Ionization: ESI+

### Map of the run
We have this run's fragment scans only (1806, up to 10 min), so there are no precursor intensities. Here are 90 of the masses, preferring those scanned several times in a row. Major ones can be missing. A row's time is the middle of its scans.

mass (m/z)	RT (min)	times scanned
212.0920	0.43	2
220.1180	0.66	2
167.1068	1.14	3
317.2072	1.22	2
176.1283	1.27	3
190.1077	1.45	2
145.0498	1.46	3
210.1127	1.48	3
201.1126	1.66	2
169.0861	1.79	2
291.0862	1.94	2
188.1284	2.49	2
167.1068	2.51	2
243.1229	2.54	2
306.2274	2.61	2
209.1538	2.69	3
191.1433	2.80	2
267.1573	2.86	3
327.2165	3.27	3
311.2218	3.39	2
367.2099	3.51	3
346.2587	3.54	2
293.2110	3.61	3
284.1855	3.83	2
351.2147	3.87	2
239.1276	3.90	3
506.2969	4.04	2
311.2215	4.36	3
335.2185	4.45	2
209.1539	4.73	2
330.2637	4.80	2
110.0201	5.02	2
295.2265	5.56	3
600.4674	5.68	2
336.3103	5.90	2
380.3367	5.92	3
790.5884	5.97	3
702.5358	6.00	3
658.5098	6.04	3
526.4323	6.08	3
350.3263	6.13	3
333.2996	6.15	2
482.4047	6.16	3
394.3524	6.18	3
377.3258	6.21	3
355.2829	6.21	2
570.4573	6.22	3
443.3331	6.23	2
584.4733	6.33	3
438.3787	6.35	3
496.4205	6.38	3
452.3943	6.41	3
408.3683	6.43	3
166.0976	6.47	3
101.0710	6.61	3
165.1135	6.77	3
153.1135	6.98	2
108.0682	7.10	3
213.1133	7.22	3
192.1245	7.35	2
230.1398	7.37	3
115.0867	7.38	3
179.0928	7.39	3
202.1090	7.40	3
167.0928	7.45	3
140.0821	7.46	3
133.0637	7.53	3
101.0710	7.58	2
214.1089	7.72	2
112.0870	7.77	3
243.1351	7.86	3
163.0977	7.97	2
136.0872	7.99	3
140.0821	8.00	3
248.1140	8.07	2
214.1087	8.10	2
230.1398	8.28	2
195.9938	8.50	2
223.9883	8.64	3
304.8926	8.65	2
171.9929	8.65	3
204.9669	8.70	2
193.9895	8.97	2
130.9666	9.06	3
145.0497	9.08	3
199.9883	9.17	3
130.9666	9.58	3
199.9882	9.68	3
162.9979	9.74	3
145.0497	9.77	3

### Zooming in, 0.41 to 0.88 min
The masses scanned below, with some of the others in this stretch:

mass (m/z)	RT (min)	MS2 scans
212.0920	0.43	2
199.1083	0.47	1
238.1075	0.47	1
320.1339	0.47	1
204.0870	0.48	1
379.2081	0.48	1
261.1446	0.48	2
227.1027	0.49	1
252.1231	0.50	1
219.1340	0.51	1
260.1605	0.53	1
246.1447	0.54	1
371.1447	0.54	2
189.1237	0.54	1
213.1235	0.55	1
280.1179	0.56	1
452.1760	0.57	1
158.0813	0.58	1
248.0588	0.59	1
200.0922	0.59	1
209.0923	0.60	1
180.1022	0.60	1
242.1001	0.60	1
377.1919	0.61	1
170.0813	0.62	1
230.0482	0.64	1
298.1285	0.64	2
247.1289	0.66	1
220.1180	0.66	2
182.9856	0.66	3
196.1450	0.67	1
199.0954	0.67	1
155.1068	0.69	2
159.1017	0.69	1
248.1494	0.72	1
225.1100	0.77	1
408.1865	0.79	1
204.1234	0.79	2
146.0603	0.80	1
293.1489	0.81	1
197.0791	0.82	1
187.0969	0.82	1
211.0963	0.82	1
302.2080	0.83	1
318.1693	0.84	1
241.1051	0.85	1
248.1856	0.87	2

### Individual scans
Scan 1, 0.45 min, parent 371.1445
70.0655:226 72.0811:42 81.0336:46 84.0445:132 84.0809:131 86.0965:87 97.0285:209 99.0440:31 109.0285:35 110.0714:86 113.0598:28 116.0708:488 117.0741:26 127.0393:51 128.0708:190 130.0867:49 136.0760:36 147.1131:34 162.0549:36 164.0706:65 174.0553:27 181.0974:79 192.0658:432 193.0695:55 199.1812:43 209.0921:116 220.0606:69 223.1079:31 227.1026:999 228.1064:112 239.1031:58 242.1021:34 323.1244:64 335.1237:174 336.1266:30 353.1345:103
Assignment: The ion is C16H23N2O8+. Estimated probability 1.00.
Peak assignments: 70.0655 = C4H8N+ | 72.0811 = C4H10N+ | 81.0336 = C5H5O+ | 84.0445 = C4H6NO+ | 84.0809 = C5H10N+ | 86.0965 = C5H12N+ | 97.0285 = C5H5O2+ | 116.0708 = C5H10NO2+ | 127.0393 = C6H7O3+ | 128.0708 = C6H10NO2+ | 130.0867 = C6H12NO2+ | 164.0706 = C9H10NO2+ | 181.0974 = C9H13N2O2+ | 192.0658 = C10H10NO3+ | 209.0921 = C10H13N2O3+ | 220.0606 = C11H10NO4+ | 227.1026 = C10H15N2O4+ | 239.1031 = C11H15N2O4+ | 323.1244 = C15H19N2O6+ (CH4O2 lost) | 335.1237 = C16H19N2O6+ (2 H2O lost) | 353.1345 = C16H21N2O7+ (H2O lost)

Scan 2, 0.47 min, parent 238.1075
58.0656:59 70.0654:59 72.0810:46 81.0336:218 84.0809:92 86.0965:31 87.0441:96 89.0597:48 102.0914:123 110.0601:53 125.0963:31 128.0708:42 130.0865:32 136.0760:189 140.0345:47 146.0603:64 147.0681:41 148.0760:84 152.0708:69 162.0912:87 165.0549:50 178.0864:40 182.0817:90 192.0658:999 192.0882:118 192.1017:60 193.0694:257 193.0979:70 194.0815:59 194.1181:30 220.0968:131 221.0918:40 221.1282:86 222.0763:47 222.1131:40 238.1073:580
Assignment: Ion C12H16NO4+, likely [M+H]+ of C12H15NO4; structure open. Estimated probability 0.86.
Structure candidates for C12H15NO4 [M+H]+, most likely first: 3-(4-hydroxyphenyl)-2-(propanoylamino)propanoic acid, CCC(=O)NC(Cc1ccc(O)cc1)C(=O)O 0.22 | none of these 0.78
Peak assignments: 58.0656 = C3H8N+ | 70.0654 = C4H8N+ | 72.0810 = C4H10N+ | 81.0336 = C5H5O+ | 84.0809 = C5H10N+ | 87.0441 = C4H7O2+ | 89.0597 = C4H9O2+ | 102.0914 = C5H12NO+ | 110.0601 = C6H8NO+ | 128.0708 = C6H10NO2+ | 136.0760 = C8H10NO+ | 140.0345 = C6H6NO3+ (C6H10O lost) | 146.0603 = C9H8NO+ (C3H8O3 lost) | 148.0760 = C9H10NO+ (C3H6O3 lost) | 152.0708 = C8H10NO2+ (C4H6O2 lost) | 162.0912 = C10H12NO+ (C2H4O3 lost) | 165.0549 = C9H9O3+ (C3H7NO lost) | 182.0817 = C9H12NO3+ (C3H4O lost) | 192.0658 = C10H10NO3+ (C2H6O lost) | 192.1017 = C11H14NO2+ (CH2O2 lost) | 194.0815 = C10H12NO3+ (C2H4O lost) | 220.0968 = C12H14NO3+ (H2O lost) | 222.0763 = C11H12NO4+ (CH4 lost) | 238.1073 = C12H16NO4+ (precursor)

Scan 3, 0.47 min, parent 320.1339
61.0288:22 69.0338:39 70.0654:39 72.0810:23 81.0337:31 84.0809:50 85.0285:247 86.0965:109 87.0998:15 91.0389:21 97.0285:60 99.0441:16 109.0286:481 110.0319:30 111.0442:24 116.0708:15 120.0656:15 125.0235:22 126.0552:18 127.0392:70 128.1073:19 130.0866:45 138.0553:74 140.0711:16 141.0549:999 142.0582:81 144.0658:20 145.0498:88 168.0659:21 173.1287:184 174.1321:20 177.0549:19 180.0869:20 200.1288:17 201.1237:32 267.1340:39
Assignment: Ion C13H22NO8+, likely [M+NH4]+ of C13H18O8; structure open. Estimated probability 1.00.
Structure candidates for C13H18O8 [M+NH4]+, most likely first: COc1c(O)cccc1OC1OC(CO)C(O)C(O)C1O 0.08 | Methoxybenzenediol + O-Hex, COc1cc(O)ccc1OC1OC(CO)C(O)C(O)C1O 0.06 | COc1cc(O)cc(OC2OC(CO)C(O)C(O)C2O)c1 0.03 | none of these 0.83
Peak assignments: 85.0285 = C4H5O2+ | 97.0285 = C5H5O2+ | 109.0286 = C6H5O2+ | 127.0392 = C6H7O3+ | 141.0549 = C7H9O3+ | 145.0498 = C6H9O4+

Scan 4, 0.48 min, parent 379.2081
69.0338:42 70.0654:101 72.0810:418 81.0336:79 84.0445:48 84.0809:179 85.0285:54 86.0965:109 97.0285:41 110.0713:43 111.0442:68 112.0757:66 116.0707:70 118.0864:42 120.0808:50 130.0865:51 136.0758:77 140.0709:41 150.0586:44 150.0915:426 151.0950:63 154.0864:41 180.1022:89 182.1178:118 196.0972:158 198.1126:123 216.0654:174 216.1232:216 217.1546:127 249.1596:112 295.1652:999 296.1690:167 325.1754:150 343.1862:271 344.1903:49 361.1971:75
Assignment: Ion C16H31N2O8+, likely [M+H]+ of C16H30N2O8; structure open. Estimated probability 0.98.
Structure candidates for C16H30N2O8 [M+H]+, most likely first: CC(C)C(NC(=O)C(NCC(=O)C(O)C(O)C(O)CO)C(C)C)C(=O)O (in silico) 0.12 | CC(C)C(NC(=O)C(NCC1(O)OC(CO)C(O)C1O)C(C)C)C(=O)O (in silico) 0.04 | none of these 0.84
Peak assignments: 69.0338 = C4H5O+ | 70.0654 = C4H8N+ | 72.0810 = C4H10N+ | 81.0336 = C5H5O+ | 84.0445 = C4H6NO+ | 84.0809 = C5H10N+ | 85.0285 = C4H5O2+ | 86.0965 = C5H12N+ | 97.0285 = C5H5O2+ | 111.0442 = C6H7O2+ | 112.0757 = C6H10NO+ | 116.0707 = C5H10NO2+ | 118.0864 = C5H12NO2+ | 120.0808 = C8H10N+ | 130.0865 = C6H12NO2+ | 136.0758 = C8H10NO+ | 140.0709 = C7H10NO2+ | 150.0915 = C9H12NO+ | 154.0864 = C8H12NO2+ | 180.1022 = C10H14NO2+ | 182.1178 = C10H16NO2+ | 196.0972 = C10H14NO3+ | 198.1126 = C10H16NO3+ | 216.1232 = C10H18NO4+ | 217.1546 = C10H21N2O3+ | 249.1596 = C14H21N2O2+ | 295.1652 = C15H23N2O4+ | 325.1754 = C16H25N2O5+ (3 H2O lost) | 343.1862 = C16H27N2O6+ (2 H2O lost) | 361.1971 = C16H29N2O7+ (H2O lost)

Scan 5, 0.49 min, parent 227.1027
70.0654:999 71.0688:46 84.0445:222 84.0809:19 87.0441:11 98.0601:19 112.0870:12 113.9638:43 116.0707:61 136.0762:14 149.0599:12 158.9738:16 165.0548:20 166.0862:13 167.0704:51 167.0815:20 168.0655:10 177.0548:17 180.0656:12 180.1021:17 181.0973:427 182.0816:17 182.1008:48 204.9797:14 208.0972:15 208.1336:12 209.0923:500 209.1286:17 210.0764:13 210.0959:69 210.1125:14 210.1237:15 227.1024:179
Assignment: The ion is C10H15N2O4+. Estimated probability 1.00.
Peak assignments: 70.0654 = C4H8N+ | 84.0445 = C4H6NO+ | 116.0707 = C5H10NO2+ | 167.0704 = C9H11O3+ (CH4N2O lost) | 181.0973 = C9H13N2O2+ (CH2O2 lost) | 209.0923 = C10H13N2O3+ (H2O lost) | 227.1024 = C10H15N2O4+ (precursor)

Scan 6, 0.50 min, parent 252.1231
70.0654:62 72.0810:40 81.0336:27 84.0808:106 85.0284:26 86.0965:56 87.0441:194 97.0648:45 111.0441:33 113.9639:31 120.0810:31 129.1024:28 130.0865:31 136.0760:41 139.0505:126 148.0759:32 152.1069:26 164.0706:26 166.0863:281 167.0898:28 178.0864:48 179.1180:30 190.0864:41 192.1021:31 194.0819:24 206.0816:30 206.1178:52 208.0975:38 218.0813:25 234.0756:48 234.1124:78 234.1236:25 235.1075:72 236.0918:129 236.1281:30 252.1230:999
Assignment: Ion C13H18NO4+, likely [M+H]+ of C13H17NO4; structure open. Estimated probability 0.84.
Peak assignments: 70.0654 = C4H8N+ | 72.0810 = C4H10N+ | 81.0336 = C5H5O+ | 84.0808 = C5H10N+ | 85.0284 = C4H5O2+ | 86.0965 = C5H12N+ | 87.0441 = C4H7O2+ | 97.0648 = C6H9O+ | 111.0441 = C6H7O2+ | 120.0810 = C8H10N+ | 130.0865 = C6H12NO2+ | 136.0760 = C8H10NO+ | 148.0759 = C9H10NO+ | 152.1069 = C9H14NO+ | 164.0706 = C9H10NO2+ (C4H8O2 lost) | 166.0863 = C9H12NO2+ (C4H6O2 lost) | 178.0864 = C10H12NO2+ (C3H6O2 lost) | 190.0864 = C11H12NO2+ (C2H6O2 lost) | 192.1021 = C11H14NO2+ (C2H4O2 lost) | 194.0819 = C10H12NO3+ (C3H6O lost) | 206.0816 = C11H12NO3+ (C2H6O lost) | 206.1178 = C12H16NO2+ (CH2O2 lost) | 208.0975 = C11H14NO3+ (C2H4O lost) | 218.0813 = C12H12NO3+ | 234.1124 = C13H16NO3+ (H2O lost) | 236.0918 = C12H14NO4+ (CH4 lost) | 252.1230 = C13H18NO4+ (precursor)

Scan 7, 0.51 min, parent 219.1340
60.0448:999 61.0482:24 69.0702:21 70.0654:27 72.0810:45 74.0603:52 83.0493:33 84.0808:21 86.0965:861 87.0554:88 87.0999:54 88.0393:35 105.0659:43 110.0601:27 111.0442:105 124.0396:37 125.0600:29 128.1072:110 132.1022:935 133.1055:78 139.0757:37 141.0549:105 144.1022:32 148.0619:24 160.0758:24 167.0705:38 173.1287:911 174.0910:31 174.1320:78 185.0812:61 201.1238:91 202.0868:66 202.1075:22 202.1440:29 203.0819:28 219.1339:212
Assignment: Ion C9H19N2O4+, likely [M+H]+ of C9H18N2O4; structure open. Estimated probability 0.98.
Structure candidates for C9H18N2O4 [M+H]+, most likely first: Ser-Ile, CCC(C)C(NC(=O)C(N)CO)C(=O)O 0.06 | Serylleucine, CC(C)CC(NC(=O)C(N)CO)C(=O)O 0.05 | none of these 0.89
Peak assignments: 60.0448 = C2H6NO+ | 72.0810 = C4H10N+ | 74.0603 = C3H8NO+ | 86.0965 = C5H12N+ | 87.0554 = C3H7N2O+ | 105.0659 = C3H9N2O2+ | 111.0442 = C6H7O2+ | 128.1072 = C7H14NO+ (C2H5NO3 lost) | 132.1022 = C6H14NO2+ (C3H5NO2 lost) | 141.0549 = C7H9O3+ | 173.1287 = C8H17N2O2+ (CH2O2 lost) | 201.1238 = C9H17N2O3+ (H2O lost) | 219.1339 = C9H19N2O4+ (precursor)

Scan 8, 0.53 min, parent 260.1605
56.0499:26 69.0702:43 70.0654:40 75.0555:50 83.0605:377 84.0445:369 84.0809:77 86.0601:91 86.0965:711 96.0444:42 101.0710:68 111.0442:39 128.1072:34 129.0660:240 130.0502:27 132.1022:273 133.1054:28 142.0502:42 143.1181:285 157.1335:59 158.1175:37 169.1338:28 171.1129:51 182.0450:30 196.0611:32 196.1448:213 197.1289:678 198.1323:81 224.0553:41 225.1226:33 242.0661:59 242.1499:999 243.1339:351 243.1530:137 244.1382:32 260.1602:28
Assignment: Ion C11H22N3O4+, likely [M+H]+ of C11H21N3O4; structure open. Estimated probability 0.99.
Structure candidates for C11H21N3O4 [M+H]+, most likely first: Gln-Ile, CCC(C)C(NC(=O)C(N)CCC(N)=O)C(=O)O 0.10 | Gln-Leu, CC(C)CC(NC(=O)C(N)CCC(N)=O)C(=O)O 0.06 | none of these 0.84
Peak assignments: 69.0702 = C5H9+ | 70.0654 = C4H8N+ | 75.0555 = C2H7N2O+ | 83.0605 = C4H7N2+ | 84.0445 = C4H6NO+ | 84.0809 = C5H10N+ | 86.0601 = C4H8NO+ | 86.0965 = C5H12N+ | 96.0444 = C5H6NO+ | 101.0710 = C4H9N2O+ | 129.0660 = C5H9N2O2+ | 132.1022 = C6H14NO2+ | 142.0502 = C6H8NO3+ | 143.1181 = C7H15N2O+ | 157.1335 = C8H17N2O+ | 171.1129 = C8H15N2O2+ (C3H7NO2 lost) | 196.1448 = C10H18N3O+ (CH2O2 + H2O lost) | 197.1289 = C10H17N2O2+ (CH5NO2 lost) | 242.1499 = C11H20N3O3+ (H2O lost) | 243.1339 = C11H19N2O4+ (NH3 lost) | 260.1602 = C11H22N3O4+ (precursor)

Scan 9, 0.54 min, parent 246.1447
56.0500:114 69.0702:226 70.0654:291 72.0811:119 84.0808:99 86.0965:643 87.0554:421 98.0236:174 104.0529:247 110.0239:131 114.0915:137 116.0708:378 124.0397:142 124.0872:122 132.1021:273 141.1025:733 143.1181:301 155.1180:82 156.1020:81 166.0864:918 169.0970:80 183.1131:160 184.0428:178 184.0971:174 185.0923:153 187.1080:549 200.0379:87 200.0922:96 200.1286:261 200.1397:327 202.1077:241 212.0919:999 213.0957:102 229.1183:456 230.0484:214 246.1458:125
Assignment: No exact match. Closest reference: aspartylleucine, CC(C)CC(NC(=O)C(N)CC(=O)O)C(=O)O ([M+H]+ 247.1288), shifted by -0.9840 (+HN -O). Likely C10H19N3O4, observed as [M+H]+. The scaffold is a hypothesis.
Peak assignments: 56.0500 = C3H6N+ | 69.0702 = C5H9+ | 70.0654 = C4H8N+ | 72.0811 = C4H10N+ | 84.0808 = C5H10N+ | 86.0965 = C5H12N+ | 87.0554 = C3H7N2O+ | 98.0236 = C4H4NO2+ | 110.0239 = C5H4NO2+ | 116.0708 = C5H10NO2+ | 124.0397 = C6H6NO2+ | 132.1021 = C6H14NO2+ | 141.1025 = C7H13N2O+ | 143.1181 = C7H15N2O+ | 155.1180 = C8H15N2O+ (C2H5NO3 lost) | 156.1020 = C8H14NO2+ (C2H6N2O2 lost) | 166.0864 = C9H12NO2+ | 169.0970 = C8H13N2O2+ (C2H7NO2 lost) | 183.1131 = C9H15N2O2+ (CH5NO2 lost) | 184.0971 = C9H14NO3+ (CH6N2O lost) | 187.1080 = C8H15N2O3+ (C2H5NO lost) | 200.1397 = C9H18N3O2+ (CH2O2 lost) | 229.1183 = C10H17N2O4+ (NH3 lost) | 246.1458 = C10H20N3O4+ (precursor)

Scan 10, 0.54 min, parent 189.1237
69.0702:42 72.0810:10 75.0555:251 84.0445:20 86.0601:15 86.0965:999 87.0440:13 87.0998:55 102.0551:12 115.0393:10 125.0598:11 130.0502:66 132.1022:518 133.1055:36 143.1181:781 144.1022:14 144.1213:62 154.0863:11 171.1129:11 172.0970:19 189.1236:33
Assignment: Ion C8H17N2O3+, likely [M+H]+ of C8H16N2O3; structure open. Estimated probability 0.96.
Structure candidates for C8H16N2O3 [M+H]+, most likely first: Gly-Ile, CCC(C)C(NC(=O)CN)C(=O)O 0.15 | Gly-Leu, CC(C)CC(NC(=O)CN)C(=O)O 0.12 | none of these 0.73
Peak assignments: 69.0702 = C5H9+ | 75.0555 = C2H7N2O+ | 86.0965 = C5H12N+ | 130.0502 = C5H8NO3+ (C3H9N lost) | 132.1022 = C6H14NO2+ (C2H3NO lost) | 143.1181 = C7H15N2O+ (CH2O2 lost) | 189.1236 = C8H17N2O3+ (precursor)

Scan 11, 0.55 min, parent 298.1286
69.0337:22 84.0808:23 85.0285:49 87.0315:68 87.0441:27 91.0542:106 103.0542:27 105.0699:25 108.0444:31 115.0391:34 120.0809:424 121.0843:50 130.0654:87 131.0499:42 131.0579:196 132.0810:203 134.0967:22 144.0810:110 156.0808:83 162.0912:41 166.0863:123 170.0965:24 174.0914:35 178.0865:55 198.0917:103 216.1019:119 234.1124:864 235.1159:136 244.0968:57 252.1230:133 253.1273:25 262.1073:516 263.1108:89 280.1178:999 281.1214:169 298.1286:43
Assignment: Level 3: related to the [M+H]+ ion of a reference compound, O=CC(NC(Cc1ccccc1)C(=O)O)C(O)C(O)C(O)CO, with -CH2O (-30.0106 Da). Formula C14H19NO6, [M+H]+. The link is tentative.
Peak assignments: 69.0337 = C4H5O+ | 85.0285 = C4H5O2+ | 87.0441 = C4H7O2+ | 91.0542 = C7H7+ | 103.0542 = C8H7+ | 105.0699 = C8H9+ | 120.0809 = C8H10N+ | 130.0654 = C9H8N+ | 131.0499 = C9H7O+ | 132.0810 = C9H10N+ | 144.0810 = C10H10N+ | 156.0808 = C11H10N+ | 162.0912 = C10H12NO+ | 166.0863 = C9H12NO2+ | 170.0965 = C12H12N+ | 174.0914 = C11H12NO+ | 178.0865 = C10H12NO2+ | 198.0917 = C13H12NO+ | 216.1019 = C13H14NO2+ | 234.1124 = C13H16NO3+ (CH2O2 + H2O lost) | 244.0968 = C14H14NO3+ (3 H2O lost) | 252.1230 = C13H18NO4+ (CH2O2 lost) | 262.1073 = C14H16NO4+ (2 H2O lost) | 280.1178 = C14H18NO5+ (H2O lost) | 298.1286 = C14H20NO6+ (precursor)

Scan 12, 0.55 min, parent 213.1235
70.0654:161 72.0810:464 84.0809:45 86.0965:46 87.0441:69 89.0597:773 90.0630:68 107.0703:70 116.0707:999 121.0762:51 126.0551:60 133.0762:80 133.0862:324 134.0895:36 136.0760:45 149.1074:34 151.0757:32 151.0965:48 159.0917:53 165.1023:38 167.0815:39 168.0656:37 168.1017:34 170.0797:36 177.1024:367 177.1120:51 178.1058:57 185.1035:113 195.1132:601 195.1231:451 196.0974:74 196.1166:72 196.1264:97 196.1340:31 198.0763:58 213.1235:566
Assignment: Ion C10H17N2O3+, likely [M+H]+ of C10H16N2O3; structure open. Estimated probability 0.94.
Structure candidates for C10H16N2O3 [M+H]+, most likely first: OCCc1cnc(CCO)c(CCO)n1 (in silico) 0.16 | none of these 0.84
Peak assignments: 70.0654 = C4H8N+ | 72.0810 = C4H10N+ | 84.0809 = C5H10N+ | 86.0965 = C5H12N+ | 87.0441 = C4H7O2+ | 89.0597 = C4H9O2+ | 107.0703 = C4H11O3+ | 116.0707 = C5H10NO2+ (C5H7NO lost) | 121.0762 = C7H9N2+ (C3H8O3 lost) | 126.0551 = C6H8NO2+ (C4H9NO lost) | 133.0762 = C8H9N2+ | 133.0862 = C6H13O3+ (C4H4N2 lost) | 136.0760 = C8H10NO+ (C2H7NO2 lost) | 159.0917 = C10H11N2+ (3 H2O lost) | 177.1024 = C10H13N2O+ (2 H2O lost) | 195.1132 = C10H15N2O2+ (H2O lost) | 196.0974 = C10H14NO3+ (NH3 lost) | 213.1235 = C10H17N2O3+ (precursor)

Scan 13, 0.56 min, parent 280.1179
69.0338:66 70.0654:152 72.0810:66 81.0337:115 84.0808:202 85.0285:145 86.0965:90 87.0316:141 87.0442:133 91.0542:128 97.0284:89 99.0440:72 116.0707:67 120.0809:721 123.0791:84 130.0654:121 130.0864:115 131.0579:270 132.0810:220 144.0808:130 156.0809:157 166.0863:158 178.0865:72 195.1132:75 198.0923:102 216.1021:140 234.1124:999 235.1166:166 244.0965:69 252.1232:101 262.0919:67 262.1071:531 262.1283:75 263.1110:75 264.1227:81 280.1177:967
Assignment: The ion is C14H18NO5+. Estimated probability 0.99. Likely class: Carboxylic acids and derivatives.
Peak assignments: 69.0338 = C4H5O+ | 70.0654 = C4H8N+ | 72.0810 = C4H10N+ | 81.0337 = C5H5O+ | 84.0808 = C5H10N+ | 85.0285 = C4H5O2+ | 86.0965 = C5H12N+ | 87.0442 = C4H7O2+ | 91.0542 = C7H7+ | 97.0284 = C5H5O2+ | 99.0440 = C5H7O2+ | 116.0707 = C5H10NO2+ | 120.0809 = C8H10N+ | 130.0654 = C9H8N+ | 130.0864 = C6H12NO2+ | 132.0810 = C9H10N+ | 144.0808 = C10H10N+ | 156.0809 = C11H10N+ | 166.0863 = C9H12NO2+ | 178.0865 = C10H12NO2+ | 198.0923 = C13H12NO+ | 216.1021 = C13H14NO2+ (CH2O2 + H2O lost) | 234.1124 = C13H16NO3+ (CH2O2 lost) | 244.0965 = C14H14NO3+ (2 H2O lost) | 252.1232 = C13H18NO4+ (CO lost) | 262.1071 = C14H16NO4+ (H2O lost) | 280.1177 = C14H18NO5+ (precursor)

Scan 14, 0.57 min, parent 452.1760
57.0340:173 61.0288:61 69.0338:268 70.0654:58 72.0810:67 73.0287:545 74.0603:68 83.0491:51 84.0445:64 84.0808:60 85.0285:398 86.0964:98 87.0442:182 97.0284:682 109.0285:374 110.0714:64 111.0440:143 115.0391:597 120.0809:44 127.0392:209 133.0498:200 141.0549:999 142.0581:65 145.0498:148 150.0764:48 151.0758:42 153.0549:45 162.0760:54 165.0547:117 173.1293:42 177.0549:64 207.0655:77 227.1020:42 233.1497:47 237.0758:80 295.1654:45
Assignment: The ion is C18H30NO12+. Estimated probability 1.00.
Peak assignments: 57.0340 = C3H5O+ | 61.0288 = C2H5O2+ | 69.0338 = C4H5O+ | 73.0287 = C3H5O2+ | 83.0491 = C5H7O+ | 85.0285 = C4H5O2+ | 87.0442 = C4H7O2+ | 97.0284 = C5H5O2+ | 109.0285 = C6H5O2+ | 111.0440 = C6H7O2+ | 115.0391 = C5H7O3+ | 127.0392 = C6H7O3+ | 133.0498 = C5H9O4+ | 141.0549 = C7H9O3+ | 145.0498 = C6H9O4+ | 150.0764 = C5H12NO4+ | 151.0758 = C9H11O2+ | 153.0549 = C8H9O3+ | 162.0760 = C6H12NO4+ | 165.0547 = C9H9O3+ | 177.0549 = C10H9O3+ | 207.0655 = C11H11O4+ | 237.0758 = C12H13O5+

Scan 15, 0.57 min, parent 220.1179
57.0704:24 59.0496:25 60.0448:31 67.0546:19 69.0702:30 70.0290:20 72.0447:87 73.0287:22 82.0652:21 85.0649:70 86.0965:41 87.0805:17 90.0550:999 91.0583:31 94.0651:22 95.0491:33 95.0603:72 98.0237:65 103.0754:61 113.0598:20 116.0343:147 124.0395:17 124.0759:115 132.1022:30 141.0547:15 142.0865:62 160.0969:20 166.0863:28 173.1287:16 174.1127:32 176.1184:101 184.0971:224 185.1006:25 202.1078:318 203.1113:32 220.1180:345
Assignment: Neutral formula C9H17NO5 ([M+H]+); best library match pantothenic acid, SMILES N(CCC(=O)O)C(=O)C(O)C(C)(C)CO.
Peak assignments: 57.0704 = C4H9+ | 59.0496 = C3H7O+ | 67.0546 = C5H7+ | 69.0702 = C5H9+ | 70.0290 = C3H4NO+ | 72.0447 = C3H6NO+ | 73.0287 = C3H5O2+ | 85.0649 = C5H9O+ | 86.0965 = C5H12N+ | 87.0805 = C5H11O+ | 90.0550 = C3H8NO2+ | 95.0491 = C6H7O+ | 98.0237 = C4H4NO2+ | 103.0754 = C5H11O2+ (piece *C(O)C(C)(C)CO) | 113.0598 = C6H9O2+ | 116.0343 = C4H6NO3+ (piece *C(=O)NCCC(=O)O) | 124.0759 = C7H10NO+ | 142.0865 = C7H12NO2+ (C2H6O3 lost) | 160.0969 = C7H14NO3+ (piece *CNC(=O)C(O)C(C)(C)CO) | 166.0863 = C9H12NO2+ (3 H2O lost) | 174.1127 = C8H16NO3+ (CH2O2 lost) | 184.0971 = C9H14NO3+ (2 H2O lost) | 202.1078 = C9H16NO4+ (H2O lost) | 220.1180 = C9H18NO5+ (precursor)

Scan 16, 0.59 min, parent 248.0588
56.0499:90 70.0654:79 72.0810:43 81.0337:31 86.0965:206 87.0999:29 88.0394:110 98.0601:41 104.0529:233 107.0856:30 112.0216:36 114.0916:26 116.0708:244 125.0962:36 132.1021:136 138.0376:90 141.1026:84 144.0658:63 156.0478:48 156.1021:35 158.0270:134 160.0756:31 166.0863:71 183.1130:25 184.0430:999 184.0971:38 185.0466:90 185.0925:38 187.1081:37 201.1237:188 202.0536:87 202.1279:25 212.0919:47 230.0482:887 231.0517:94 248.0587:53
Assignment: Ion C9H14NO5S+, likely [M+H]+ of C9H13NO5S; structure open. Estimated probability 0.90. Likely class: Carboxylic acids and derivatives.
Structure candidates for C9H13NO5S [M+H]+, most likely first: CSCCC(NC(=O)C=CC(=O)O)C(=O)O 0.33 | C=C(C(=O)O)C(=O)NC(CCSC)C(=O)O (in silico) 0.04 | none of these 0.63
Peak assignments: 56.0499 = C3H6N+ | 70.0654 = C4H8N+ | 72.0810 = C4H10N+ | 86.0965 = C5H12N+ | 88.0394 = C3H6NO2+ | 98.0601 = C5H8NO+ | 104.0529 = C4H10NS+ | 116.0708 = C5H10NO2+ | 132.1021 = C6H14NO2+ | 138.0376 = C7H8NS+ | 144.0658 = C6H10NO3+ | 156.0478 = C7H10NOS+ (C2H4O4 lost) | 158.0270 = C6H8NO2S+ (C3H6O3 lost) | 166.0863 = C9H12NO2+ (H2O3S lost) | 184.0430 = C8H10NO2S+ (CH2O2 + H2O lost) | 202.0536 = C8H12NO3S+ (CH2O2 lost) | 230.0482 = C9H12NO4S+ (H2O lost) | 248.0587 = C9H14NO5S+ (precursor)

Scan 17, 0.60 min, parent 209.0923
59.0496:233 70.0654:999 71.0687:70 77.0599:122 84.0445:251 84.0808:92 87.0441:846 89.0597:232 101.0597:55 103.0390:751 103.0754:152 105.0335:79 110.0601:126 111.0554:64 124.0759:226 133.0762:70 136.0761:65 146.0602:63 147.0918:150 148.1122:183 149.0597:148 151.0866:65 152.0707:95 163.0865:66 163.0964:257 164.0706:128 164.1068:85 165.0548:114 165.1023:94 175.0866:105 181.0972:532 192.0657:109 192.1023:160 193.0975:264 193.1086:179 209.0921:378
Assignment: The ion is C10H13N2O3+. Estimated probability 0.98.
Structure candidates, most likely first: 1,7-diazatricyclo[7.3.0.03,7]dodecane-2,6,8-trione, O=C1C2CCC(=O)N2C(=O)C2CCCN12 as [M+H]+ 0.28 | 3-methyl-1-(2-oxopiperidin-3-yl)pyrrole-2,5-dione, CC1=CC(=O)N(C2CCCNC2=O)C1=O as [M+H]+ 0.05 | Cyclo(Pro-Glu), O=C(O)CCC1NC(=O)C2CCCN2C1=O as [M+H-H2O]+ 0.05 | CC1=CC(N2C(=O)C(C)=CC2O)NC1=O as [M+H]+ 0.04 | none of these 0.58
Peak assignments: 59.0496 = C3H7O+ | 70.0654 = C4H8N+ | 77.0599 = C3H9O2+ | 84.0445 = C4H6NO+ | 84.0808 = C5H10N+ | 87.0441 = C4H7O2+ | 89.0597 = C4H9O2+ | 101.0597 = C5H9O2+ | 103.0390 = C4H7O3+ | 105.0335 = C7H5O+ | 110.0601 = C6H8NO+ (C4H5NO2 lost) | 111.0554 = C5H7N2O+ (C5H6O2 lost) | 124.0759 = C7H10NO+ (C3H3NO2 lost) | 133.0762 = C8H9N2+ (C2H4O3 lost) | 136.0761 = C8H10NO+ (C2H3NO2 lost) | 146.0602 = C9H8NO+ (CH5NO2 lost) | 147.0918 = C9H11N2+ (CH2O3 lost) | 149.0597 = C9H9O2+ (CH4N2O lost) | 151.0866 = C8H11N2O+ (C2H2O2 lost) | 152.0707 = C8H10NO2+ (C2H3NO lost) | 163.0865 = C9H11N2O+ (CH2O2 lost) | 164.0706 = C9H10NO2+ (CH3NO lost) | 165.0548 = C9H9O3+ (CH4N2 lost) | 165.1023 = C9H13N2O+ (CO2 lost) | 181.0972 = C9H13N2O2+ (CO lost) | 192.0657 = C10H10NO3+ (NH3 lost) | 209.0921 = C10H13N2O3+ (precursor)

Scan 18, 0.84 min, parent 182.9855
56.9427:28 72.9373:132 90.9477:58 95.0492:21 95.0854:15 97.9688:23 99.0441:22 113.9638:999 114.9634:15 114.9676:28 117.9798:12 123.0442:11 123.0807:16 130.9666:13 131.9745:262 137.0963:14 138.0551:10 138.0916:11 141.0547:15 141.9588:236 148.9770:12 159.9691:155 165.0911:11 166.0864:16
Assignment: Reads as inorganic or metal-containing ion. Estimated probability 0.80.

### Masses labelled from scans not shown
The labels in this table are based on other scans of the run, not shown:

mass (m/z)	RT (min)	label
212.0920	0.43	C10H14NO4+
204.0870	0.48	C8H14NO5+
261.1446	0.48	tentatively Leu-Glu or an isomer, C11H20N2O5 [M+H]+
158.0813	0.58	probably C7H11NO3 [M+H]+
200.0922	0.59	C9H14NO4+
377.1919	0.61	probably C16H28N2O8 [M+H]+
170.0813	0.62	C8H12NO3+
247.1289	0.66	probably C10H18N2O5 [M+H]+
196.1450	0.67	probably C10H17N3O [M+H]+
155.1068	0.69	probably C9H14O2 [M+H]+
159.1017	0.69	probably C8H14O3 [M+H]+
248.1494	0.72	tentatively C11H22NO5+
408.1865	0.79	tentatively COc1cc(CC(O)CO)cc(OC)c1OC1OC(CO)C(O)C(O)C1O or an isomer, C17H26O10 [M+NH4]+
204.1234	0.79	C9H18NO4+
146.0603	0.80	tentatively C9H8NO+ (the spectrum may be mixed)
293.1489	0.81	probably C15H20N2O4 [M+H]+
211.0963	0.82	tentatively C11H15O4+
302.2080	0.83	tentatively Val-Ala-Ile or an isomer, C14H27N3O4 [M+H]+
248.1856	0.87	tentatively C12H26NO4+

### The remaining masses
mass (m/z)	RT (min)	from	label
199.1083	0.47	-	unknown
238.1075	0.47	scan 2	probably C12H15NO4 [M+H]+
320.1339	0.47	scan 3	probably C13H18O8 [M+NH4]+
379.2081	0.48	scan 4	probably C16H30N2O8 [M+H]+
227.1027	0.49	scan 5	C10H15N2O4+
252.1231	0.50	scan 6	probably C13H17NO4 [M+H]+
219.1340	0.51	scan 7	probably C9H18N2O4 [M+H]+
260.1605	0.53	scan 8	probably C11H21N3O4 [M+H]+
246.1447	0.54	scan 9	probably C10H19N3O4 [M+H]+
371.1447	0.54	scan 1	C16H23N2O8+
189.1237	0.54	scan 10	probably C8H16N2O3 [M+H]+
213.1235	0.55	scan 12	probably C10H16N2O3 [M+H]+
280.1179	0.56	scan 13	C14H18NO5+
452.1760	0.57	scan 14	C18H30NO12+
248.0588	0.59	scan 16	probably C9H13NO5S [M+H]+
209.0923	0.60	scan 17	C10H13N2O3+
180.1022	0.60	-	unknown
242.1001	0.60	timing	probably [M+Na]+ of the molecule that gives 220.1180 (putatively pantothenic acid)
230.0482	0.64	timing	probably [M+H-H2O]+ of the molecule that gives 248.0588 (C9H13NO5S)
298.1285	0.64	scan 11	probably C14H19NO6 [M+H]+
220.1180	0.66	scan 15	putatively pantothenic acid, C9H17NO5 [M+H]+
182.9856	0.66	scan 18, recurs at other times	probably an inorganic or metal-containing ion (perhaps background, or a peak's tail)
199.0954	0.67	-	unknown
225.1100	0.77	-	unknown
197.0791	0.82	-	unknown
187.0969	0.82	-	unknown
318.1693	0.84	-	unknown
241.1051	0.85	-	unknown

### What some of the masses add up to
- At 0.59 min, 2 masses probably come from one molecule, C9H13NO5S: 248.0588 [M+H]+ and 230.0482 [M+H-H2O]+.
- At 0.66 min, 2 masses probably come from one molecule, putatively pantothenic acid (C9H17NO5): 220.1180 [M+H]+ and 242.1001 [M+Na]+.